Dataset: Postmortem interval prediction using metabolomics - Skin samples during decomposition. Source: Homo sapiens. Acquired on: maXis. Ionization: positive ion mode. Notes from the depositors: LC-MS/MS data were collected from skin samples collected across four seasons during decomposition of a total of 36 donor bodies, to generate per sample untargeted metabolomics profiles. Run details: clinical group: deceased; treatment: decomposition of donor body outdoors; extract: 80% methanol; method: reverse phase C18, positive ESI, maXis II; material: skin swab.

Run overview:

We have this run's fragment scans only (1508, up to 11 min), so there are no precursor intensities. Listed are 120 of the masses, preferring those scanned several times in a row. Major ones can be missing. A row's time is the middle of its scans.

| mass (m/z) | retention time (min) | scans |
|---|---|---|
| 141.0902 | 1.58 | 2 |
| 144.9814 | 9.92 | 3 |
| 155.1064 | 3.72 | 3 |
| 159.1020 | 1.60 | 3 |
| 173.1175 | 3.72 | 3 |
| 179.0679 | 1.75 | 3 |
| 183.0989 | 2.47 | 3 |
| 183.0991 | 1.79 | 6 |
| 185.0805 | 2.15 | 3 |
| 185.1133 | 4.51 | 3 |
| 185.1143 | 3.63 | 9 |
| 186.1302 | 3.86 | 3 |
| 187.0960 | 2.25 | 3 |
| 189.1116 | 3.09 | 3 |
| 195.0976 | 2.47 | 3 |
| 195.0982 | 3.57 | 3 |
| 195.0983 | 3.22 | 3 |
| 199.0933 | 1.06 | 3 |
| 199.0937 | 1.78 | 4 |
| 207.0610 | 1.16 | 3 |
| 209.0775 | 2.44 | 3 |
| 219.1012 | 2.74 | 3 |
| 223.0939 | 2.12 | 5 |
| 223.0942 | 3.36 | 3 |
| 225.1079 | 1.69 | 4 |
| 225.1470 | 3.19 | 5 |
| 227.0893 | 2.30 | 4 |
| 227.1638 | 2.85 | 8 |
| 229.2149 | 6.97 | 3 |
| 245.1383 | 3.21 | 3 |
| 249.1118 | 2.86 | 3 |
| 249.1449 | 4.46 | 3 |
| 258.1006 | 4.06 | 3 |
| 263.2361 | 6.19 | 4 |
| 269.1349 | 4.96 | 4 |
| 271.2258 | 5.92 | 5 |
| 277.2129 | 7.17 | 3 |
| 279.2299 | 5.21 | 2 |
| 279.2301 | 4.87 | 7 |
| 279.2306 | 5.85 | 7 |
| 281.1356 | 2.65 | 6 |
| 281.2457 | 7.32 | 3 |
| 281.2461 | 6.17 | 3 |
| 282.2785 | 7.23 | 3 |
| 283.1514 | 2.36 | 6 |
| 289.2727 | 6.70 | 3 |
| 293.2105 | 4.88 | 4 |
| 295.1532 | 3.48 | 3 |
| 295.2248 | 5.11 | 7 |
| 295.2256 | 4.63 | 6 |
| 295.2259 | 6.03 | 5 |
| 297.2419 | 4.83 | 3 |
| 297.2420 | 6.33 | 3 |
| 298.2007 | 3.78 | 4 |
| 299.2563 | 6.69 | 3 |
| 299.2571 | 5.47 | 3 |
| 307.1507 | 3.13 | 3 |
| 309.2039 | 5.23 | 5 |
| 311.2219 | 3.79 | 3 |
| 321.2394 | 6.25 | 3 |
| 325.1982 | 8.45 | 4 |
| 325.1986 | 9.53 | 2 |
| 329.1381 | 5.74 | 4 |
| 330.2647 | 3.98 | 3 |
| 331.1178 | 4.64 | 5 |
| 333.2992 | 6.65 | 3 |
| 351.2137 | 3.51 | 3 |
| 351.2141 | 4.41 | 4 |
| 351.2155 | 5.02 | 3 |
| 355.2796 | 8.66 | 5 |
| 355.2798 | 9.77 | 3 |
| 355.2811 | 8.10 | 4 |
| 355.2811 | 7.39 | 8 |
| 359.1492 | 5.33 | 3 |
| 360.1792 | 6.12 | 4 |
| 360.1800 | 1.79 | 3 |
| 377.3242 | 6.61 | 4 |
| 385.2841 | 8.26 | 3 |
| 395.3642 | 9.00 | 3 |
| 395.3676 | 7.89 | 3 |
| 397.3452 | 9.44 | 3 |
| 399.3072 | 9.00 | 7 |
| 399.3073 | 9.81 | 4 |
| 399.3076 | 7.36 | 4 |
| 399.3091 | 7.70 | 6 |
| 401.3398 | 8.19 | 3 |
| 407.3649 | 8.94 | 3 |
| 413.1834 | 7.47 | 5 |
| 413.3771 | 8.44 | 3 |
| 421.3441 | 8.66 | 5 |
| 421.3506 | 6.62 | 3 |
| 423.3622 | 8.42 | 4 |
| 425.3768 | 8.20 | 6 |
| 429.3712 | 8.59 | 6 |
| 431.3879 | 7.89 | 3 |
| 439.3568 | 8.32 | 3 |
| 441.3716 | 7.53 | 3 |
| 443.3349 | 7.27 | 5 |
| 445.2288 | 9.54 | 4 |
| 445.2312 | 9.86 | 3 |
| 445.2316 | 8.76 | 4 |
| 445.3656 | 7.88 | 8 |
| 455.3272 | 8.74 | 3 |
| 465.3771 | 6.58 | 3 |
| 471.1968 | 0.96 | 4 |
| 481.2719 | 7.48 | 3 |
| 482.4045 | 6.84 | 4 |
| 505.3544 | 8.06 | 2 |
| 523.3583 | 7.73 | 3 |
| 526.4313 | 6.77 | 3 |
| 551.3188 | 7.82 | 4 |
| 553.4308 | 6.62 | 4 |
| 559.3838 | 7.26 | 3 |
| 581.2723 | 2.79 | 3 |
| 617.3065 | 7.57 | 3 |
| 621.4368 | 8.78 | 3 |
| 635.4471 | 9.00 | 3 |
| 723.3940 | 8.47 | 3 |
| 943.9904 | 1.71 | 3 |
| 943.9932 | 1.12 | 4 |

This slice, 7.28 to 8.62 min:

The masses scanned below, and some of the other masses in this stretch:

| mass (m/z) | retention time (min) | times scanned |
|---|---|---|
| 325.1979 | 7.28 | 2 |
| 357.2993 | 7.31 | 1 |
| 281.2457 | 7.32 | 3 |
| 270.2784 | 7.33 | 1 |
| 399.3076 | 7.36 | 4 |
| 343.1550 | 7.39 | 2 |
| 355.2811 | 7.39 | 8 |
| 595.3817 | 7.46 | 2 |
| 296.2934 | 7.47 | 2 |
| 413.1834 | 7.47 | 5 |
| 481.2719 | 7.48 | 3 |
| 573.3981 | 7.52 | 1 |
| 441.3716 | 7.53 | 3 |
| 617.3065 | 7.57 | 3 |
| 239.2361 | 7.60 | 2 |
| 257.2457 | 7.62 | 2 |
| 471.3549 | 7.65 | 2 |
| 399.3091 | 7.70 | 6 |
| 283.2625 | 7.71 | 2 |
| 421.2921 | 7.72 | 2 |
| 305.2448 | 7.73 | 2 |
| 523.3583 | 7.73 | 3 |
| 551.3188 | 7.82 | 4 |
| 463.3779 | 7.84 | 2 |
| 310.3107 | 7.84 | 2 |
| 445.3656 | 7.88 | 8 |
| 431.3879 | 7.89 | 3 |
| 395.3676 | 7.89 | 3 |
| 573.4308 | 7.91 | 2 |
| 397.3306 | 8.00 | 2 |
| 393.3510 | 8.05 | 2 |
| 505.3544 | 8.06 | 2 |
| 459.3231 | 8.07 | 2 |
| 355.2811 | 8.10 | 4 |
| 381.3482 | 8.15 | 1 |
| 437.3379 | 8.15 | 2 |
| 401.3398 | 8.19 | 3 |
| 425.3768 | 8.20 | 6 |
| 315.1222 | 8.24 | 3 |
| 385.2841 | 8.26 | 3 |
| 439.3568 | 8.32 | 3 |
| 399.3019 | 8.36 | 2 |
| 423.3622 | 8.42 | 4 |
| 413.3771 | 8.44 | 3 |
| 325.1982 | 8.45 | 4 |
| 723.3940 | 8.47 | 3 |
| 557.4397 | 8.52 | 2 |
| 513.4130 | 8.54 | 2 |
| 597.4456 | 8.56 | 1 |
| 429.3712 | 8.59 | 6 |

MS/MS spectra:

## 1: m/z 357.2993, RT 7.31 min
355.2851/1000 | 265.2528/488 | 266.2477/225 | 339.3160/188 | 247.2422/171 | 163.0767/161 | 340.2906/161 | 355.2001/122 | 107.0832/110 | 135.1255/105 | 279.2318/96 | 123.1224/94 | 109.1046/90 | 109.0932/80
Tentative composition C21H41O4+.

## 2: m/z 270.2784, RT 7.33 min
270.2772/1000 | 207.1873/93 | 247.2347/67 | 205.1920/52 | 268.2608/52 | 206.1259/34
Tentative composition C17H36NO+.

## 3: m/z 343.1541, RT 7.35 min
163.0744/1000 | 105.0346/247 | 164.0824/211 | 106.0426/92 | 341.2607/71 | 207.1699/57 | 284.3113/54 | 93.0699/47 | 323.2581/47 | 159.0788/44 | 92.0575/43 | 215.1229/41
[M+H]+ of C20H22O5; best candidate, uncertain: Di(propylene glycol) dibenzoate, CC(COCC(C)OC(=O)c1ccccc1)OC(=O)c1ccccc1. Confidence 0.59.
Ranked candidates for C20H22O5 [M+H]+: Di(propylene glycol) dibenzoate, CC(COCC(C)OC(=O)c1ccccc1)OC(=O)c1ccccc1, p=0.59; 2-(2-benzoyloxypropoxy)propyl benzoate, CC(COC(=O)c1ccccc1)OCC(C)OC(=O)c1ccccc1, p=0.11; 3-(3-benzoyloxypropoxy)propyl benzoate, O=C(OCCCOCCCOC(=O)c1ccccc1)c1ccccc1, p=0.10; 2-(1-benzoyloxypropan-2-yloxy)propyl benzoate, CC(COC(=O)c1ccccc1)OC(C)COC(=O)c1ccccc1, p=0.09; not listed, p=0.11

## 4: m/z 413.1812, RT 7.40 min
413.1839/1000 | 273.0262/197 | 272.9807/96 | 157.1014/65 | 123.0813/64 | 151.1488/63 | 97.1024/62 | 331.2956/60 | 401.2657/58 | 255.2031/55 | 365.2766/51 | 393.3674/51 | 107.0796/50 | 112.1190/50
Tentative composition C22H31NaO4P+. This scan alone may not settle the call.

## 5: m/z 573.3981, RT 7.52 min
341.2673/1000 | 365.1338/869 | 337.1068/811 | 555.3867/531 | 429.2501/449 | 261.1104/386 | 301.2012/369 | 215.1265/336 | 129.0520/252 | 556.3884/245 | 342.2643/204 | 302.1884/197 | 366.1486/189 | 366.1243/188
Losses from the precursor: H2O to 555.3867. Tentative composition C31H57O9+. This scan alone may not settle the call.

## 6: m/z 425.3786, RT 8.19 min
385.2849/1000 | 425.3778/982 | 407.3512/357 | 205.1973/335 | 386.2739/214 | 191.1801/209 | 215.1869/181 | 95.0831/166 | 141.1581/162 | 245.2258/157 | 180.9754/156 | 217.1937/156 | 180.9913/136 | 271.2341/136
Composition C30H49O+; not identified further. This scan alone may not settle the call. Much of the strong signal is not assigned to this ion.

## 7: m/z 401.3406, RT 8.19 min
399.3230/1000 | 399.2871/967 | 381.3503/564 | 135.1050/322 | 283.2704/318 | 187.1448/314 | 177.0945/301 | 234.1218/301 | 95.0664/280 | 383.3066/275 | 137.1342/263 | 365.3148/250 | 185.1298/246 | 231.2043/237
Fragments with one fitting formula: 137.1342 C10H17+. No formula scored well. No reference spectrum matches.

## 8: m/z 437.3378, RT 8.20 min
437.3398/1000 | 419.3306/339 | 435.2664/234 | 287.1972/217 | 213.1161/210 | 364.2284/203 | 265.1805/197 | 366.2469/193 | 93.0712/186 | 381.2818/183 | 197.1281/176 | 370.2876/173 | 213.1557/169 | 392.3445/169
Losses from the precursor: H2O to 419.3306. Tentative composition C28H46NaO2+. Another ion of the same compound would help confirm this. Much of the strong signal is not assigned to this ion.

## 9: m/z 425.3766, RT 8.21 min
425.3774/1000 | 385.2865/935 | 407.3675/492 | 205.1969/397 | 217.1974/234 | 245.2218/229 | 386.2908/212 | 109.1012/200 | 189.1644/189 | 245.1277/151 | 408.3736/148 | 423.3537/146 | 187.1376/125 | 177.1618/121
Losses from the precursor: H2O to 407.3675. Tentative composition C30H49O+.

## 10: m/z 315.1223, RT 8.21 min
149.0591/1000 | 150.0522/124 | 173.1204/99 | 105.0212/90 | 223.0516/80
Tentative composition C18H19O5+. Confidence 0.73.
Ranked candidates for C18H18O5 [M+H]+: Diethylene glycol dibenzoate, O=C(OCCOCCOC(=O)c1ccccc1)c1ccccc1, p=0.20; not listed, p=0.80

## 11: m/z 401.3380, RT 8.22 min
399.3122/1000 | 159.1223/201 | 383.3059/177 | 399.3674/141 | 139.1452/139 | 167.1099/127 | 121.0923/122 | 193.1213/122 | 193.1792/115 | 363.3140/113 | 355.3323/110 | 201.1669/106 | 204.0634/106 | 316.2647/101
Losses from the precursor: CH2O2 to 355.3323. Tentative composition C27H45O2+. This scan alone may not settle the call. Much of the strong signal is not assigned to this ion.

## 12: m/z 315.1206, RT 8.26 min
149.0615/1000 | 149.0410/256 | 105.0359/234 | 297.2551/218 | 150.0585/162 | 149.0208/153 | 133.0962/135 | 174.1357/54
Tentative composition C18H19O5+. This scan alone may not settle the call. Much of the strong signal is not assigned to this ion.

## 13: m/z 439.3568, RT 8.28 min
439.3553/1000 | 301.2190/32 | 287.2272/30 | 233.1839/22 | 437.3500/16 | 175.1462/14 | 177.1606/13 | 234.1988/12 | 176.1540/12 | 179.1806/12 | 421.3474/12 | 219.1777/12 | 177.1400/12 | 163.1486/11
Losses from the precursor: H2O to 421.3474. Tentative composition C30H47O2+.

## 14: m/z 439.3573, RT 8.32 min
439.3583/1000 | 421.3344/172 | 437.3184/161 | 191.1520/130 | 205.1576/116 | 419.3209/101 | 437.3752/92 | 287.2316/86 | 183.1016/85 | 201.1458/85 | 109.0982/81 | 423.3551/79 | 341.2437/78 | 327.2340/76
Tentative composition C30H47O2+.

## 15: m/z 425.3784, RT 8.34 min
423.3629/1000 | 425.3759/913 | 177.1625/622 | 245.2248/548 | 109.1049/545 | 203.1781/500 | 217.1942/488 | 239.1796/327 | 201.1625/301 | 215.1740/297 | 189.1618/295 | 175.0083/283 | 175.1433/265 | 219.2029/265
Tentative composition C30H49O+.

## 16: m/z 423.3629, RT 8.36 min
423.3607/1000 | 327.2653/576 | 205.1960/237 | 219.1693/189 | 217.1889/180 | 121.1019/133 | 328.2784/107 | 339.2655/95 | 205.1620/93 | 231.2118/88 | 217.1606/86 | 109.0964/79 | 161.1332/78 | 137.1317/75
C30H47O+; most likely C30H46O as [M+H]+. No structure assigned. This scan alone may not settle the call. Confidence 0.79.

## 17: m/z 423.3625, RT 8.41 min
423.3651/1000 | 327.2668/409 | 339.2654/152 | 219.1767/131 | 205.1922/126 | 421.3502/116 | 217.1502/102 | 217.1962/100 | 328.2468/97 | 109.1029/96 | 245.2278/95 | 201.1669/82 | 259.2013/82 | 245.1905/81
Tentative composition C30H47O+. This scan alone may not settle the call.

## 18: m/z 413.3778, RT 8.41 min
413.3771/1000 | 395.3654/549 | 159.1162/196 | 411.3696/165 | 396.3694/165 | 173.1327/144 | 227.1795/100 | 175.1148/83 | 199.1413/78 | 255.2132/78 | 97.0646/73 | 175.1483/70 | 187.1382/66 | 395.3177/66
Losses from the precursor: H2O to 395.3654. Tentative composition C29H49O+. Confidence 0.87.
Ranked candidates for C29H48O [M+H]+: CC1=CCCC23CC24CCC2(C)C(C(C)CC(O)CC(C)C)CCC2(C)C4CCC13, p=0.06; 24-Methylenelophenol, C=C(CCC(C)C1CCC2C3=CCC4C(C)C(O)CCC4(C)C3CCC21C)C(C)C, p=0.06; not listed, p=0.88

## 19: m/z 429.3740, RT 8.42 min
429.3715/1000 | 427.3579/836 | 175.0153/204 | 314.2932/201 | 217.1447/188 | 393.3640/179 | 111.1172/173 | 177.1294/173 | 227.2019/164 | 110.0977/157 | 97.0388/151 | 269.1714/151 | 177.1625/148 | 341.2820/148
Tentative composition C29H49O2+. This scan alone may not settle the call.

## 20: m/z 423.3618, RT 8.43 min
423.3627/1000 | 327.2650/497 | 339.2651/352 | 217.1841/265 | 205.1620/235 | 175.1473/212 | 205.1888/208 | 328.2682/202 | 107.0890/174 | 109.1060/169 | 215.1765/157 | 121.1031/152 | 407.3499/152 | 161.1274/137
Tentative composition C30H47O+. Much of the strong signal is not assigned to this ion.

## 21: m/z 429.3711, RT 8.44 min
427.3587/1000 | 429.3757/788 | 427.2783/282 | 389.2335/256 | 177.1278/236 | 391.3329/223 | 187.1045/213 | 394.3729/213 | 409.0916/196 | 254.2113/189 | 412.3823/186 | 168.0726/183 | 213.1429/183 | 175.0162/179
Tentative composition C29H49O2+. This scan alone may not settle the call.

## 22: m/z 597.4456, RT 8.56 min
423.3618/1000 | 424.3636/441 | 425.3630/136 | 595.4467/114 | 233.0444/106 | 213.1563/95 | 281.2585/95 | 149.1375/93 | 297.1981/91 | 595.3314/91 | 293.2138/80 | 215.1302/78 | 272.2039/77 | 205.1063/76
Ranked ion formulas (unconfirmed): C33H61N2O7+, score 0.16. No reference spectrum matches.

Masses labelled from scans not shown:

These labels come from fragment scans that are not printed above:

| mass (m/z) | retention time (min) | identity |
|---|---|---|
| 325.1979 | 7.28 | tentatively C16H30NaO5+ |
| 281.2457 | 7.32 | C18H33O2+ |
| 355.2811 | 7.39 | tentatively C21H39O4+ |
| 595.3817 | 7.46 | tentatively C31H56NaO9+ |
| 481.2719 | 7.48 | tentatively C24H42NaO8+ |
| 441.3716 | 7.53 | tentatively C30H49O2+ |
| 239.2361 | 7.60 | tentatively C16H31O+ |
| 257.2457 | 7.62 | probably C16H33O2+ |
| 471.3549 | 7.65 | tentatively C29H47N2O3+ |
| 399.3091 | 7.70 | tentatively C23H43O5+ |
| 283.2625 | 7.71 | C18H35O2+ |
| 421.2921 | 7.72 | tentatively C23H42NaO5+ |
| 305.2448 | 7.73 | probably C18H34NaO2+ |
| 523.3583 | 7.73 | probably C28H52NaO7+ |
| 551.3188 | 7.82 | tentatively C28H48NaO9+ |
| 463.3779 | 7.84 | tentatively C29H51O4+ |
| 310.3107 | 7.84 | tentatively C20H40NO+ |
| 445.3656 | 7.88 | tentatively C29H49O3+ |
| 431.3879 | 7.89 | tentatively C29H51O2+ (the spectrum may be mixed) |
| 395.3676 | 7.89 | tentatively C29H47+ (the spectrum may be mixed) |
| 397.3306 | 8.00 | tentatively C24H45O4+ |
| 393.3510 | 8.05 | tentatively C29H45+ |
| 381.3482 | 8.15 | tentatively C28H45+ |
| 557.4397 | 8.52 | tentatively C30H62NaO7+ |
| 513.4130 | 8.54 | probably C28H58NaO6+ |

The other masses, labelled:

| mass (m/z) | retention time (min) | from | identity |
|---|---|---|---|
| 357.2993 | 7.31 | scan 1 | tentatively C21H41O4+ |
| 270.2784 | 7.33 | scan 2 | tentatively C17H36NO+ |
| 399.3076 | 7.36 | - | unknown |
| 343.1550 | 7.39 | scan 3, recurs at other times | tentatively Di(propylene glycol) dibenzoate, C20H22O5 [M+H]+, usually a lab contaminant (perhaps background, or a peak's tail) |
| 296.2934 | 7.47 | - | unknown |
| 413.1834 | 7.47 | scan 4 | tentatively C22H31NaO4P+ |
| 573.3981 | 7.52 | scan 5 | tentatively C31H57O9+ |
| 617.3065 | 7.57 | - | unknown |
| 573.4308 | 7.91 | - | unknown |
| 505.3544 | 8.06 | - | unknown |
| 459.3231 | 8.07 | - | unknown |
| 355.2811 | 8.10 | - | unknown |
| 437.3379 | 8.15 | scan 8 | tentatively C28H46NaO2+ (the spectrum may be mixed) |
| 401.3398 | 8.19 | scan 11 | tentatively C27H45O2+ (the spectrum may be mixed) |
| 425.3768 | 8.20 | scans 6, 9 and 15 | probably C30H49O+ (the spectrum may be mixed) |
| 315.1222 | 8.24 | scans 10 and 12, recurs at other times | tentatively C18H19O5+ (perhaps background, or a peak's tail) |
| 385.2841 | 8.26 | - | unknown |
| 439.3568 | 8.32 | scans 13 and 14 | tentatively C30H47O2+ |
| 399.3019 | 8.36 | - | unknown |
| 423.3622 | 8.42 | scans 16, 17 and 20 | probably C30H46O [M+H]+ |
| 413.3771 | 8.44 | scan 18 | tentatively C29H49O+ |
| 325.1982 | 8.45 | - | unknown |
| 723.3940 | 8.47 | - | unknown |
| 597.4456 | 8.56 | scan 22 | unknown |
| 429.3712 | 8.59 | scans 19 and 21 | tentatively C29H49O2+ |